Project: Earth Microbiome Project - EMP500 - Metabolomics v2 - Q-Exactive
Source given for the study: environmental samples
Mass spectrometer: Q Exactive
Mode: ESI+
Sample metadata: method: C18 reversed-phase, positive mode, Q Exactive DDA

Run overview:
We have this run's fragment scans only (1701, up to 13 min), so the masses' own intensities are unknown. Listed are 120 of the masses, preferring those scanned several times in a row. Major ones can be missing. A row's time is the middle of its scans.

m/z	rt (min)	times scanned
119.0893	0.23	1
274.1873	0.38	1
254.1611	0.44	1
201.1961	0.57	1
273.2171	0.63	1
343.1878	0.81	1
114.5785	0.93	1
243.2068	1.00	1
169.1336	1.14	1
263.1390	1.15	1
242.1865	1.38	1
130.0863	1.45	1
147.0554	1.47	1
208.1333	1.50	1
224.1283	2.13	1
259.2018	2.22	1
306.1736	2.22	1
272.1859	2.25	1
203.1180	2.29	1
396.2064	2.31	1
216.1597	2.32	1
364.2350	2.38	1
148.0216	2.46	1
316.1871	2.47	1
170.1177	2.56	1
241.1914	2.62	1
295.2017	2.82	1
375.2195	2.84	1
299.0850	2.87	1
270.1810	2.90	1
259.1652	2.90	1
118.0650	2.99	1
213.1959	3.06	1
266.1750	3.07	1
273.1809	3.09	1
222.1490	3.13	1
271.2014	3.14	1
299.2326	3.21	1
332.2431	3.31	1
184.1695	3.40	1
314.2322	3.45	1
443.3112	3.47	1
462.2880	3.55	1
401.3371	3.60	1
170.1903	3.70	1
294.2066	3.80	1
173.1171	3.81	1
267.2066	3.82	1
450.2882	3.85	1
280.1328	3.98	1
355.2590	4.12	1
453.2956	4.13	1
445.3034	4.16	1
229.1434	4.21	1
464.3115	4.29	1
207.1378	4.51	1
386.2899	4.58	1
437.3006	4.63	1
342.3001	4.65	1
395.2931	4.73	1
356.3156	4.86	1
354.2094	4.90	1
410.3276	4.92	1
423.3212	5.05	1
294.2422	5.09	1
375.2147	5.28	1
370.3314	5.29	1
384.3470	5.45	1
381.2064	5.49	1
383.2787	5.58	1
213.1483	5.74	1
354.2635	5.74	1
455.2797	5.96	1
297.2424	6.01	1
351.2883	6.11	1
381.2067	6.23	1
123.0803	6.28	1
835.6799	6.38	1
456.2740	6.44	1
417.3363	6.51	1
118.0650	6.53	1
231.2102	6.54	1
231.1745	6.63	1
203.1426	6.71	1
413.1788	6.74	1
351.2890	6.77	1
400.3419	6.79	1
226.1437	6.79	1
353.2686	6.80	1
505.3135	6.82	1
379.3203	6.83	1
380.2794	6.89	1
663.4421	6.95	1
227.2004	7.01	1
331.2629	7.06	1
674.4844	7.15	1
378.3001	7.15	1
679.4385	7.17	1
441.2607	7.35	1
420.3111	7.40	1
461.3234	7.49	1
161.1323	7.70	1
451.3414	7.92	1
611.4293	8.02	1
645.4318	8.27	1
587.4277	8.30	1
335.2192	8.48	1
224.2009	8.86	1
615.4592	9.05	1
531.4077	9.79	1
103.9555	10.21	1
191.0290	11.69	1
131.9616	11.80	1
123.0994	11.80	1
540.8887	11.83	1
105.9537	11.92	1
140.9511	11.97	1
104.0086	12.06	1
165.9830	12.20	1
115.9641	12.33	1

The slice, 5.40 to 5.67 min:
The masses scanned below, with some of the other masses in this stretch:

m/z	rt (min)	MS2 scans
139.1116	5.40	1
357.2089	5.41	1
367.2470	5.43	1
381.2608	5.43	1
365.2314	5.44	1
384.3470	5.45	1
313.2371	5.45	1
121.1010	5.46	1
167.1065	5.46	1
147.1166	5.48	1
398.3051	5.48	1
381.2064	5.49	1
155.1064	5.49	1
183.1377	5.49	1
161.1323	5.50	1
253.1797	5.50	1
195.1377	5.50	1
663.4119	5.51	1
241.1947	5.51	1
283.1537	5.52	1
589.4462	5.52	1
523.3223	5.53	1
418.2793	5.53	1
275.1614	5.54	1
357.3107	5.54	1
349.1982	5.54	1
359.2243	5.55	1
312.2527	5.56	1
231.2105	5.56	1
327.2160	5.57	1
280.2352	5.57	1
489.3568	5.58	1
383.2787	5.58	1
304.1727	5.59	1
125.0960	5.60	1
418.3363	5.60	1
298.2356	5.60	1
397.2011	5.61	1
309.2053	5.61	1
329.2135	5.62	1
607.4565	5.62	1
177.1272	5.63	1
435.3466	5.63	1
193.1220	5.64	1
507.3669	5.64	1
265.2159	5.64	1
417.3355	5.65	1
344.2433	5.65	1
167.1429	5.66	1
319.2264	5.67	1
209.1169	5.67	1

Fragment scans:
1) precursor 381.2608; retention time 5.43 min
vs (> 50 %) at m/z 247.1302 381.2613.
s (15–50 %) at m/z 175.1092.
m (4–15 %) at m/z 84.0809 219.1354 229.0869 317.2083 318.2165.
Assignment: Ion formula probably C20H38NaO5+. A better scan would help confirm this.

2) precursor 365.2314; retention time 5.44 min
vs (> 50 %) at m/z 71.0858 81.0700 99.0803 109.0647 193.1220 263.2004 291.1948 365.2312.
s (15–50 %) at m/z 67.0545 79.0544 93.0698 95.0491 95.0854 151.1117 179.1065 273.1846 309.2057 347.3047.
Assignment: Ion formula probably C21H33O5+. Estimated probability 0.78.
Assigned peaks: m/z 67.0545 C5H7+ | m/z 71.0858 C5H11+ | m/z 79.0544 C6H7+ | m/z 81.0700 C6H9+ | m/z 93.0698 C7H9+ | m/z 95.0491 C6H7O+ | m/z 95.0854 C7H11+ | m/z 99.0803 C6H11O+ | m/z 109.0647 C7H9O+ | m/z 151.1117 C10H15O+ | m/z 179.1065 C11H15O2+ | m/z 193.1220 C12H17O2+ | m/z 263.2004 C17H27O2+ | m/z 273.1846 C18H25O2+ (loss of C3H8O3) | m/z 291.1948 C18H27O3+ (loss of C3H6O2) | m/z 309.2057 C18H29O4+ (loss of C3H4O) | m/z 365.2312 C21H33O5+ precursor

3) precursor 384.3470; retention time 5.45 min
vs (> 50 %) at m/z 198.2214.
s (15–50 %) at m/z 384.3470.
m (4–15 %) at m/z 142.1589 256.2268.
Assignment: Ion formula C23H46NO3+; adduct and structure open. Estimated probability 0.99.
Assigned peaks: m/z 142.1589 C9H20N+ | m/z 198.2214 C13H28N+ | m/z 256.2268 C15H30NO2+ | m/z 384.3470 C23H46NO3+ precursor

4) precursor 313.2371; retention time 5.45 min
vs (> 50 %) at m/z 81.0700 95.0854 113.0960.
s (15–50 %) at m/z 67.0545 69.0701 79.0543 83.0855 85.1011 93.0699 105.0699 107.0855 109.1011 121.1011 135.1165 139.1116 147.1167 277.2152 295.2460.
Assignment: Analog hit: FA 18:2;O | [M+H]+ | delta +15.9949 | +O. (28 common, 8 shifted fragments) Ion C18H33O4+, neutral C18H32O4. Most simply an extra oxygen (hydroxylated or oxidized form), position undetermined. The scaffold is a hypothesis.
Assigned peaks: m/z 67.0545 C5H7+ | m/z 69.0701 C5H9+ | m/z 79.0543 C6H7+ | m/z 81.0700 C6H9+ | m/z 83.0855 C6H11+ | m/z 85.1011 C6H13+ | m/z 93.0699 C7H9+ | m/z 95.0854 C7H11+ | m/z 105.0699 C8H9+ | m/z 107.0855 C8H11+ | m/z 109.1011 C8H13+ | m/z 113.0960 C7H13O+ | m/z 135.1165 C10H15+ | m/z 139.1116 C9H15O+ | m/z 147.1167 C11H15+ | m/z 277.2152 C18H29O2+ (loss of 2 H2O)

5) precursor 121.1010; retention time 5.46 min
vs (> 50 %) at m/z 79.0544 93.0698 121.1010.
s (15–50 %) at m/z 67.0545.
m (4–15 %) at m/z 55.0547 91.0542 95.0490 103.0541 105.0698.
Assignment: Ion formula C9H13+; adduct and structure open. Estimated probability 1.00.
Assigned peaks: m/z 55.0547 C4H7+ (loss of C5H6) | m/z 67.0545 C5H7+ (loss of C4H6) | m/z 79.0544 C6H7+ (loss of C3H6) | m/z 91.0542 C7H7+ (loss of C2H6) | m/z 93.0698 C7H9+ (loss of C2H4) | m/z 105.0698 C8H9+ (loss of CH4)

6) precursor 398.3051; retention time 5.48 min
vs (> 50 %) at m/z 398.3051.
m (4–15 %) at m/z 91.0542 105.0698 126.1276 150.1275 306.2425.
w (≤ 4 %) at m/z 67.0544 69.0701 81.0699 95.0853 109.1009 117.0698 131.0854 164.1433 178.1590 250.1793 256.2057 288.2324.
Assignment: Ion formula C26H40NO2+; adduct and structure open. Estimated probability 0.98.
Assigned peaks: m/z 67.0544 C5H7+ | m/z 69.0701 C5H9+ | m/z 81.0699 C6H9+ | m/z 91.0542 C7H7+ | m/z 95.0853 C7H11+ | m/z 105.0698 C8H9+ | m/z 109.1009 C8H13+ | m/z 117.0698 C9H9+ | m/z 126.1276 C8H16N+ | m/z 131.0854 C10H11+ | m/z 150.1275 C10H16N+ | m/z 164.1433 C11H18N+ | m/z 178.1590 C12H20N+ | m/z 250.1793 C15H24NO2+ | m/z 256.2057 C18H26N+ | m/z 288.2324 C19H30NO+ | m/z 306.2425 C19H32NO2+ (loss of C7H8) | m/z 398.3051 C26H40NO2+ precursor

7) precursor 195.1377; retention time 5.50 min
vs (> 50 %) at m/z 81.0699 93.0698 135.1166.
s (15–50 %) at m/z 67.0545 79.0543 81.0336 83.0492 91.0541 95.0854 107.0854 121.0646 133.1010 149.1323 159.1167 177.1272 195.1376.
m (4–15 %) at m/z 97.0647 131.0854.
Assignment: Ion formula C12H19O2+; adduct and structure open. Estimated probability 1.00.
Assigned peaks: m/z 67.0545 C5H7+ | m/z 79.0543 C6H7+ | m/z 81.0336 C5H5O+ | m/z 81.0699 C6H9+ | m/z 83.0492 C5H7O+ | m/z 91.0541 C7H7+ | m/z 93.0698 C7H9+ | m/z 95.0854 C7H11+ | m/z 97.0647 C6H9O+ (loss of C6H10O) | m/z 107.0854 C8H11+ (loss of C4H8O2) | m/z 121.0646 C8H9O+ (loss of C4H10O) | m/z 131.0854 C10H11+ | m/z 133.1010 C10H13+ (loss of C2H6O2) | m/z 135.1166 C10H15+ (loss of C2H4O2) | m/z 149.1323 C11H17+ (loss of CH2O2) | m/z 159.1167 C12H15+ (loss of 2 H2O) | m/z 177.1272 C12H17O+ (loss of H2O) | m/z 195.1376 C12H19O2+ precursor

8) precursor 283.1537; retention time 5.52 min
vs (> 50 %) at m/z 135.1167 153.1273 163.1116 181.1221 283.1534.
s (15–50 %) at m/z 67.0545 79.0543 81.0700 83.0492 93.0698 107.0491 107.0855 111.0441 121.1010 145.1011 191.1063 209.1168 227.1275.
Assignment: Fragments with one fitting formula: 163.1116 C11H15O+, 153.1273 C10H17O+, 145.1011 C11H13+, 135.1167 C10H15+, 111.0441 C6H7O2+, 107.0855 C8H11+, 107.0491 C7H7O+, 93.0698 C7H9+, 83.0492 C5H7O+, 81.0700 C6H9+, 79.0543 C6H7+, 67.0545 C5H7+.

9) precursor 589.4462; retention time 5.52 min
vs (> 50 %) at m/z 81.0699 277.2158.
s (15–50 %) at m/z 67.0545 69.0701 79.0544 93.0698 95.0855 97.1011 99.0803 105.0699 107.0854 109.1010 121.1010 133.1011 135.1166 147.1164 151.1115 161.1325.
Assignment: Ion formula C36H61O6+; adduct and structure open. Estimated probability 0.99.
Assigned peaks: m/z 67.0545 C5H7+ | m/z 69.0701 C5H9+ | m/z 79.0544 C6H7+ | m/z 81.0699 C6H9+ | m/z 93.0698 C7H9+ | m/z 95.0855 C7H11+ | m/z 97.1011 C7H13+ | m/z 99.0803 C6H11O+ | m/z 105.0699 C8H9+ | m/z 107.0854 C8H11+ | m/z 109.1010 C8H13+ | m/z 133.1011 C10H13+ | m/z 135.1166 C10H15+ | m/z 147.1164 C11H15+ | m/z 151.1115 C10H15O+ | m/z 161.1325 C12H17+ | m/z 277.2158 C18H29O2+

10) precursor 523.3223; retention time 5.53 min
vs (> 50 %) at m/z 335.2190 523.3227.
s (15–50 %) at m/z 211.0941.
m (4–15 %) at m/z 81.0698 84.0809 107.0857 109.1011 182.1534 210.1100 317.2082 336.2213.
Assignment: Likely formula C27H48O8 ([M+Na]+, ion C27H48NaO8+). Estimated probability 0.75.
Assigned peaks: m/z 81.0698 C6H9+ | m/z 107.0857 C8H11+ | m/z 109.1011 C8H13+ | m/z 211.0941 C9H16NaO4+ | m/z 317.2082 C18H30NaO3+ | m/z 335.2190 C18H32NaO4+ | m/z 523.3227 C27H48NaO8+ precursor

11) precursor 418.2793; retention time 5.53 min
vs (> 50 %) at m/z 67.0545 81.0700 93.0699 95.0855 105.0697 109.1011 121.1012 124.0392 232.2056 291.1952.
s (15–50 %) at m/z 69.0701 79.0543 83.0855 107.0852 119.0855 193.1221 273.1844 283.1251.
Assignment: Ion formula probably C21H40NO7+. Estimated probability 0.78.
Assigned peaks: m/z 67.0545 C5H7+ | m/z 69.0701 C5H9+ | m/z 79.0543 C6H7+ | m/z 81.0700 C6H9+ | m/z 83.0855 C6H11+ | m/z 93.0699 C7H9+ | m/z 95.0855 C7H11+ | m/z 105.0697 C8H9+ | m/z 107.0852 C8H11+ | m/z 109.1011 C8H13+ | m/z 119.0855 C9H11+ | m/z 124.0392 C6H6NO2+ | m/z 193.1221 C12H17O2+ | m/z 273.1844 C18H25O2+ | m/z 291.1952 C18H27O3+

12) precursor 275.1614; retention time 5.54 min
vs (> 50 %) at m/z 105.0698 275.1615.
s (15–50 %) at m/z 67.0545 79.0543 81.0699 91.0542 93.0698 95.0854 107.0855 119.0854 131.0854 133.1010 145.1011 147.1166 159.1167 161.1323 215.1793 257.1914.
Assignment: Ion formula probably C15H24NaO3+. Estimated probability 0.78.
Assigned peaks: m/z 67.0545 C5H7+ | m/z 79.0543 C6H7+ | m/z 81.0699 C6H9+ | m/z 91.0542 C7H7+ | m/z 93.0698 C7H9+ | m/z 95.0854 C7H11+ | m/z 105.0698 C8H9+ | m/z 107.0855 C8H11+ | m/z 119.0854 C9H11+ | m/z 131.0854 C10H11+ | m/z 133.1010 C10H13+ | m/z 145.1011 C11H13+ | m/z 147.1166 C11H15+ | m/z 159.1167 C12H15+ | m/z 161.1323 C12H17+ | m/z 275.1615 C15H24NaO3+ precursor

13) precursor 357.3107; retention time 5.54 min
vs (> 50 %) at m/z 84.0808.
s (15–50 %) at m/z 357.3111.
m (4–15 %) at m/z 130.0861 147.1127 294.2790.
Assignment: Likely formula C20H40N2O3 ([M+H]+, ion C20H41N2O3+). Estimated probability 0.98. Likely class: Carboxylic acids and derivatives.
Assigned peaks: m/z 84.0808 C5H10N+ | m/z 130.0861 C6H12NO2+ | m/z 147.1127 C6H15N2O2+ | m/z 294.2790 C19H36NO+ (loss of CH5NO2) | m/z 357.3111 C20H41N2O3+ precursor
Structure candidates for C20H40N2O3 [M+H]+, most likely first: 0.13 N6-myristoyl lysine, CCCCCCCCCCCCCC(=O)NCCCCC(N)C(=O)O | 0.13 Lys-C14:0, CCCCCCCCCCCCCC(=O)NC(CCCCN)C(=O)O | 0.74 something else

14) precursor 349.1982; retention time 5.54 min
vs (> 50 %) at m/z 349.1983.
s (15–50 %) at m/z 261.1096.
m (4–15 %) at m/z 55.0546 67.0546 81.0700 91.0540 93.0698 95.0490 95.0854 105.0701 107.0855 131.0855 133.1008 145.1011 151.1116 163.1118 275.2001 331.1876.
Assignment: Likely formula C18H30O5 ([M+Na]+, ion C18H30NaO5+). Estimated probability 0.88.
Assigned peaks: m/z 55.0546 C4H7+ | m/z 67.0546 C5H7+ | m/z 81.0700 C6H9+ | m/z 91.0540 C7H7+ | m/z 93.0698 C7H9+ | m/z 95.0490 C6H7O+ | m/z 95.0854 C7H11+ | m/z 105.0701 C8H9+ | m/z 107.0855 C8H11+ | m/z 131.0855 C10H11+ | m/z 133.1008 C10H13+ | m/z 145.1011 C11H13+ | m/z 151.1116 C10H15O+ | m/z 163.1118 C11H15O+ | m/z 261.1096 C13H18NaO4+ (loss of C5H12O) | m/z 275.2001 C18H27O2+ | m/z 331.1876 C18H28NaO4+ (loss of H2O) | m/z 349.1983 C18H30NaO5+ precursor

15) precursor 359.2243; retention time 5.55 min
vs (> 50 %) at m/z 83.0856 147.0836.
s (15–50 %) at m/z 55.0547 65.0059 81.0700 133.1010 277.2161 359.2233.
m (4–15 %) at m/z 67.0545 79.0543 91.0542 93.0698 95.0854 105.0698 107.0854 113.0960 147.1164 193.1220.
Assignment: Candidate ion formulas, none certain: C19H35O4S+, score 0.34. Fragments with one fitting formula: 147.1164 C11H15+, 133.1010 C10H13+, 113.0960 C7H13O+, 107.0854 C8H11+, 105.0698 C8H9+, 95.0854 C7H11+, 93.0698 C7H9+, 91.0542 C7H7+, 83.0856 C6H11+, 81.0700 C6H9+, 79.0543 C6H7+, 67.0545 C5H7+, 55.0547 C4H7+.

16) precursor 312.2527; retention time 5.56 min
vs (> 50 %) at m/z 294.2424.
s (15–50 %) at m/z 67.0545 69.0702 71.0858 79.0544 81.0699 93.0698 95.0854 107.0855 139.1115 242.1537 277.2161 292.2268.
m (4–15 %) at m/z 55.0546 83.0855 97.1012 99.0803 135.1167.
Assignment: Likely formula C18H33NO3 ([M+H]+, ion C18H34NO3+). Estimated probability 0.71.
Assigned peaks: m/z 55.0546 C4H7+ | m/z 67.0545 C5H7+ | m/z 69.0702 C5H9+ | m/z 71.0858 C5H11+ | m/z 79.0544 C6H7+ | m/z 81.0699 C6H9+ | m/z 83.0855 C6H11+ | m/z 93.0698 C7H9+ | m/z 95.0854 C7H11+ | m/z 97.1012 C7H13+ | m/z 99.0803 C6H11O+ | m/z 107.0855 C8H11+ | m/z 135.1167 C10H15+ | m/z 139.1115 C9H15O+ | m/z 277.2161 C18H29O2+ (loss of H2O + NH3) | m/z 294.2424 C18H32NO2+ (loss of H2O)

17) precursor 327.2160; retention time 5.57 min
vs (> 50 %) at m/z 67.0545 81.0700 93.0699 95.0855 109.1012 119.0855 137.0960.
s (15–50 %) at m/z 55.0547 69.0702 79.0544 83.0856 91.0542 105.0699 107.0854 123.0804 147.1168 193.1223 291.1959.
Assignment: Appears at about the same time as scan 14, and together they fit one molecule, C18H30O5, as [M+Na]+ there and [M+H]+ here. From this scan alone: Neutral losses: 2 H2O to 291.1959. Fragments with one fitting formula: 147.1168 C11H15+, 137.0960 C9H13O+, 123.0804 C8H11O+, 119.0855 C9H11+, 109.1012 C8H13+, 107.0854 C8H11+, 105.0699 C8H9+, 95.0855 C7H11+, 93.0699 C7H9+, 91.0542 C7H7+, 83.0856 C6H11+, 81.0700 C6H9+, 79.0544 C6H7+, 69.0702 C5H9+, 67.0545 C5H7+. Possible markers: 91.0542 (benzyl or tropylium).

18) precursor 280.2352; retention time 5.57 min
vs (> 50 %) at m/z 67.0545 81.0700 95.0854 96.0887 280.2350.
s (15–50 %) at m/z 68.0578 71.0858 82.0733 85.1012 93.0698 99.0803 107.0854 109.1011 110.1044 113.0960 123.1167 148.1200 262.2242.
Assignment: Ion formula C18H31O2+; adduct and structure open. Estimated probability 0.98. Likely class: Fatty Acyls. The selected precursor is its M+1 isotope peak.

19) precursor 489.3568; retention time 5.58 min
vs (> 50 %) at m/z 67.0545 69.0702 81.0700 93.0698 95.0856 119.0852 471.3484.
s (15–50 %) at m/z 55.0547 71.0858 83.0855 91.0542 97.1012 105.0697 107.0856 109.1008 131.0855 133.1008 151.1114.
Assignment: Fragments with one fitting formula: 151.1114 C10H15O+, 133.1008 C10H13+, 131.0855 C10H11+, 119.0852 C9H11+, 109.1008 C8H13+, 107.0856 C8H11+, 105.0697 C8H9+, 97.1012 C7H13+, 95.0856 C7H11+, 93.0698 C7H9+, 91.0542 C7H7+, 83.0855 C6H11+, 81.0700 C6H9+, 71.0858 C5H11+, 69.0702 C5H9+, 67.0545 C5H7+, 55.0547 C4H7+. Possible markers: 91.0542 (benzyl or tropylium).

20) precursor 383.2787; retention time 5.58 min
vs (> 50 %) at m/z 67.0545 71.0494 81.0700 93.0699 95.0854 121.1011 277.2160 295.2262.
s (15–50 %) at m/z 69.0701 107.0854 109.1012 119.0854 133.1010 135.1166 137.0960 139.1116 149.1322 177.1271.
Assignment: Fragments with one fitting formula: 149.1322 C11H17+, 139.1116 C9H15O+, 137.0960 C9H13O+, 135.1166 C10H15+, 133.1010 C10H13+, 119.0854 C9H11+, 109.1012 C8H13+, 107.0854 C8H11+, 95.0854 C7H11+, 93.0699 C7H9+, 81.0700 C6H9+, 71.0494 C4H7O+, 69.0701 C5H9+, 67.0545 C5H7+.

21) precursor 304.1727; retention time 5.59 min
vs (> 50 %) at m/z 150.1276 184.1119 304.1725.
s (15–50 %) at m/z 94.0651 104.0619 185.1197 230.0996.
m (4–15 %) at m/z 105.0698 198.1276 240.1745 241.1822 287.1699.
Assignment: Candidate ion formulas, none certain: C18H26NOS+, score 0.46. Fragments with one fitting formula: 150.1276 C10H16N+, 94.0651 C6H8N+.

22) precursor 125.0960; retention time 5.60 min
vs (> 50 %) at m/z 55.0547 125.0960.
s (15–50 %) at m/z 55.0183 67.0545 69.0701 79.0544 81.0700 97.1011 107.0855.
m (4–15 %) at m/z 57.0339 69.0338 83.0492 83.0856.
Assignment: Likely formula C8H12O ([M+H]+, ion C8H13O+). Estimated probability 0.79.
Assigned peaks: m/z 55.0183 C3H3O+ (loss of C5H10) | m/z 55.0547 C4H7+ (loss of C4H6O) | m/z 57.0339 C3H5O+ (loss of C5H8) | m/z 67.0545 C5H7+ (loss of C3H6O) | m/z 69.0338 C4H5O+ (loss of C4H8) | m/z 69.0701 C5H9+ (loss of C3H4O) | m/z 79.0544 C6H7+ (loss of C2H6O) | m/z 81.0700 C6H9+ (loss of C2H4O) | m/z 83.0492 C5H7O+ (loss of C3H6) | m/z 83.0856 C6H11+ (loss of C2H2O) | m/z 97.1011 C7H13+ (loss of CO) | m/z 107.0855 C8H11+ (loss of H2O) | m/z 125.0960 C8H13O+ precursor

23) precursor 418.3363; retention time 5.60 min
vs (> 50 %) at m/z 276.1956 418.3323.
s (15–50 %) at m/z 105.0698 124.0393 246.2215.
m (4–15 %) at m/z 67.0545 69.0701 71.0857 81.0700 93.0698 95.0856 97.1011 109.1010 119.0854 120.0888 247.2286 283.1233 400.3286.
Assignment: Fragments with one fitting formula: 124.0393 C6H6NO2+, 119.0854 C9H11+, 109.1010 C8H13+, 105.0698 C8H9+, 97.1011 C7H13+, 95.0856 C7H11+, 93.0698 C7H9+, 81.0700 C6H9+, 71.0857 C5H11+, 69.0701 C5H9+, 67.0545 C5H7+.

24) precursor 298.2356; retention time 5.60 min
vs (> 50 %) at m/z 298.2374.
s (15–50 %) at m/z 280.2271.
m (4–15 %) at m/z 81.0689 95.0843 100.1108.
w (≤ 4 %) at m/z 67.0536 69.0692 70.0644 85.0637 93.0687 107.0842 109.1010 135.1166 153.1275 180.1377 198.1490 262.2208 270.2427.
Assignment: Fragments with one fitting formula: 135.1166 C10H15+, 109.1010 C8H13+.

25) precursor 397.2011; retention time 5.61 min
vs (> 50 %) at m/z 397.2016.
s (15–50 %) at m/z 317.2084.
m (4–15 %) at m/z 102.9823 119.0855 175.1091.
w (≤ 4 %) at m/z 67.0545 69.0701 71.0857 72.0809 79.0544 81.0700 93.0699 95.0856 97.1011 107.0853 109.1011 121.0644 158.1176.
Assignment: Likely formula C19H34O5S ([M+Na]+, ion C19H34NaO5S+). Estimated probability 0.94.
Assigned peaks: m/z 67.0545 C5H7+ | m/z 69.0701 C5H9+ | m/z 71.0857 C5H11+ | m/z 79.0544 C6H7+ | m/z 81.0700 C6H9+ | m/z 93.0699 C7H9+ | m/z 95.0856 C7H11+ | m/z 97.1011 C7H13+ | m/z 102.9823 CH4NaO2S+ | m/z 107.0853 C8H11+ | m/z 109.1011 C8H13+ | m/z 119.0855 C9H11+ | m/z 121.0644 C8H9O+ | m/z 175.1091 C10H16NaO+ | m/z 317.2084 C18H30NaO3+ (loss of CH4O2S) | m/z 397.2016 C19H34NaO5S+ precursor

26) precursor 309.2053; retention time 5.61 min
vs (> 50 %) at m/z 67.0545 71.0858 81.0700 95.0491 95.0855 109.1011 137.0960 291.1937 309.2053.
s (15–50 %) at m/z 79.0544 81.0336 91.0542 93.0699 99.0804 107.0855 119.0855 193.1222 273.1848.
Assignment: Ion formula C18H29O4+; adduct and structure open. Estimated probability 1.00.
Assigned peaks: m/z 67.0545 C5H7+ | m/z 71.0858 C5H11+ | m/z 79.0544 C6H7+ | m/z 81.0336 C5H5O+ | m/z 81.0700 C6H9+ | m/z 91.0542 C7H7+ | m/z 93.0699 C7H9+ | m/z 95.0491 C6H7O+ | m/z 95.0855 C7H11+ | m/z 99.0804 C6H11O+ | m/z 107.0855 C8H11+ | m/z 109.1011 C8H13+ | m/z 119.0855 C9H11+ | m/z 137.0960 C9H13O+ | m/z 193.1222 C12H17O2+ | m/z 273.1848 C18H25O2+ (loss of 2 H2O) | m/z 309.2053 C18H29O4+ precursor

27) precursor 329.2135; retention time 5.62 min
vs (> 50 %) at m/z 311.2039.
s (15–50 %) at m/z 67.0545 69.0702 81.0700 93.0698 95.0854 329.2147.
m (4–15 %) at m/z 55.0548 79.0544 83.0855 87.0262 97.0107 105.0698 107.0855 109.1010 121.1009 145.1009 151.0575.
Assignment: Candidate ion formulas, none certain: C18H33O3S+, score 0.32. Neutral losses: H2O to 311.2039. Fragments with one fitting formula: 109.1010 C8H13+, 107.0855 C8H11+, 105.0698 C8H9+, 95.0854 C7H11+, 93.0698 C7H9+, 83.0855 C6H11+, 81.0700 C6H9+, 79.0544 C6H7+, 69.0702 C5H9+, 67.0545 C5H7+.

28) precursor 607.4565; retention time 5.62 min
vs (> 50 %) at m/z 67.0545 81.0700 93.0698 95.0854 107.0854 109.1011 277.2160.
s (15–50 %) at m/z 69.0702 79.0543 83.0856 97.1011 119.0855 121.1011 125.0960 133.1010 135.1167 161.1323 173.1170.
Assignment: Ion formula probably C36H63O7+. This ion alone may not settle the call. Estimated probability 0.53.
Assigned peaks: m/z 67.0545 C5H7+ | m/z 69.0702 C5H9+ | m/z 79.0543 C6H7+ | m/z 81.0700 C6H9+ | m/z 83.0856 C6H11+ | m/z 93.0698 C7H9+ | m/z 95.0854 C7H11+ | m/z 97.1011 C7H13+ | m/z 107.0854 C8H11+ | m/z 109.1011 C8H13+ | m/z 119.0855 C9H11+ | m/z 125.0960 C8H13O+ | m/z 133.1010 C10H13+ | m/z 135.1167 C10H15+ | m/z 161.1323 C12H17+ | m/z 173.1170 C9H17O3+ | m/z 277.2160 C18H29O2+

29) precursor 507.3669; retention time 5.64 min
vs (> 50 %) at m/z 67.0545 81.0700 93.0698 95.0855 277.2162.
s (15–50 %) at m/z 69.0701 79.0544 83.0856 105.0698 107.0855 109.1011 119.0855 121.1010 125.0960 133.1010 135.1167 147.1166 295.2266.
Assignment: Ion formula C30H51O6+; adduct and structure open. Estimated probability 0.98.
Assigned peaks: m/z 67.0545 C5H7+ | m/z 69.0701 C5H9+ | m/z 79.0544 C6H7+ | m/z 81.0700 C6H9+ | m/z 83.0856 C6H11+ | m/z 93.0698 C7H9+ | m/z 95.0855 C7H11+ | m/z 105.0698 C8H9+ | m/z 107.0855 C8H11+ | m/z 109.1011 C8H13+ | m/z 119.0855 C9H11+ | m/z 125.0960 C8H13O+ | m/z 133.1010 C10H13+ | m/z 135.1167 C10H15+ | m/z 147.1166 C11H15+ | m/z 277.2162 C18H29O2+ | m/z 295.2266 C18H31O3+

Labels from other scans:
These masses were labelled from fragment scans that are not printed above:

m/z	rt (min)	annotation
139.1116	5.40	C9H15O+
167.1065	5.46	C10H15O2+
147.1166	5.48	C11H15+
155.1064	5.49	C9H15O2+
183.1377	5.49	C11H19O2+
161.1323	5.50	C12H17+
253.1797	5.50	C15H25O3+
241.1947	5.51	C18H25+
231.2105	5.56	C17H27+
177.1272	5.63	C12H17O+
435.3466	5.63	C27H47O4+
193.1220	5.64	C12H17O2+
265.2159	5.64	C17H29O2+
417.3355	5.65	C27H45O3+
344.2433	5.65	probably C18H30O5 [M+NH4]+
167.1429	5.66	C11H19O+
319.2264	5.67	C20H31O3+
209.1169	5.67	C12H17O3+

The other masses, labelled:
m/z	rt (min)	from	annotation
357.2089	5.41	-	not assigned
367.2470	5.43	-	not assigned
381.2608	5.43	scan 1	tentatively C20H38NaO5+
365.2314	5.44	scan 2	tentatively C21H33O5+
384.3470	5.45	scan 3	C23H46NO3+
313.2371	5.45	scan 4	probably C18H32O4 [M+H]+
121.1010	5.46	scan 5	C9H13+
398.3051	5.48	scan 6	C26H40NO2+
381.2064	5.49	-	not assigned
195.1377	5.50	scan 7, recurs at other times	C12H19O2+ (perhaps background, or a peak's tail)
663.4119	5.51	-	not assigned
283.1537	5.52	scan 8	not assigned
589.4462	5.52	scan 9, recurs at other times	C36H61O6+ (perhaps background, or a peak's tail)
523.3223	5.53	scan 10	probably C27H48O8 [M+Na]+
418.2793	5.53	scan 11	tentatively C21H40NO7+
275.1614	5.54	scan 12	tentatively C15H24NaO3+
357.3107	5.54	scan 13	probably C20H40N2O3 [M+H]+
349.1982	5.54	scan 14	probably C18H30O5 [M+Na]+
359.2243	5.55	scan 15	not assigned
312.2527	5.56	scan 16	probably C18H33NO3 [M+H]+
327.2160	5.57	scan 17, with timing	probably [M+H]+ of the molecule that gives 349.1982 (C18H30O5)
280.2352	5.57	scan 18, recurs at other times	perhaps an isotope peak of C18H31O2+ (perhaps background, or a peak's tail)
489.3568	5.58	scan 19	not assigned
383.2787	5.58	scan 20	not assigned
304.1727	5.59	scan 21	not assigned
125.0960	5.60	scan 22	probably C8H12O [M+H]+
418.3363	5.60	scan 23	not assigned
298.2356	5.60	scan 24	not assigned
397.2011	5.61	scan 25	probably C19H34O5S [M+Na]+
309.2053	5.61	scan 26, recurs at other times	C18H29O4+ (perhaps background, or a peak's tail)
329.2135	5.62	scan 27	not assigned
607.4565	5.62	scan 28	tentatively C36H63O7+
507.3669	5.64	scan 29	C30H51O6+

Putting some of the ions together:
- At 5.54 min, 2 masses probably come from one molecule, C18H30O5: 349.1982 [M+Na]+ and 327.2160 [M+H]+.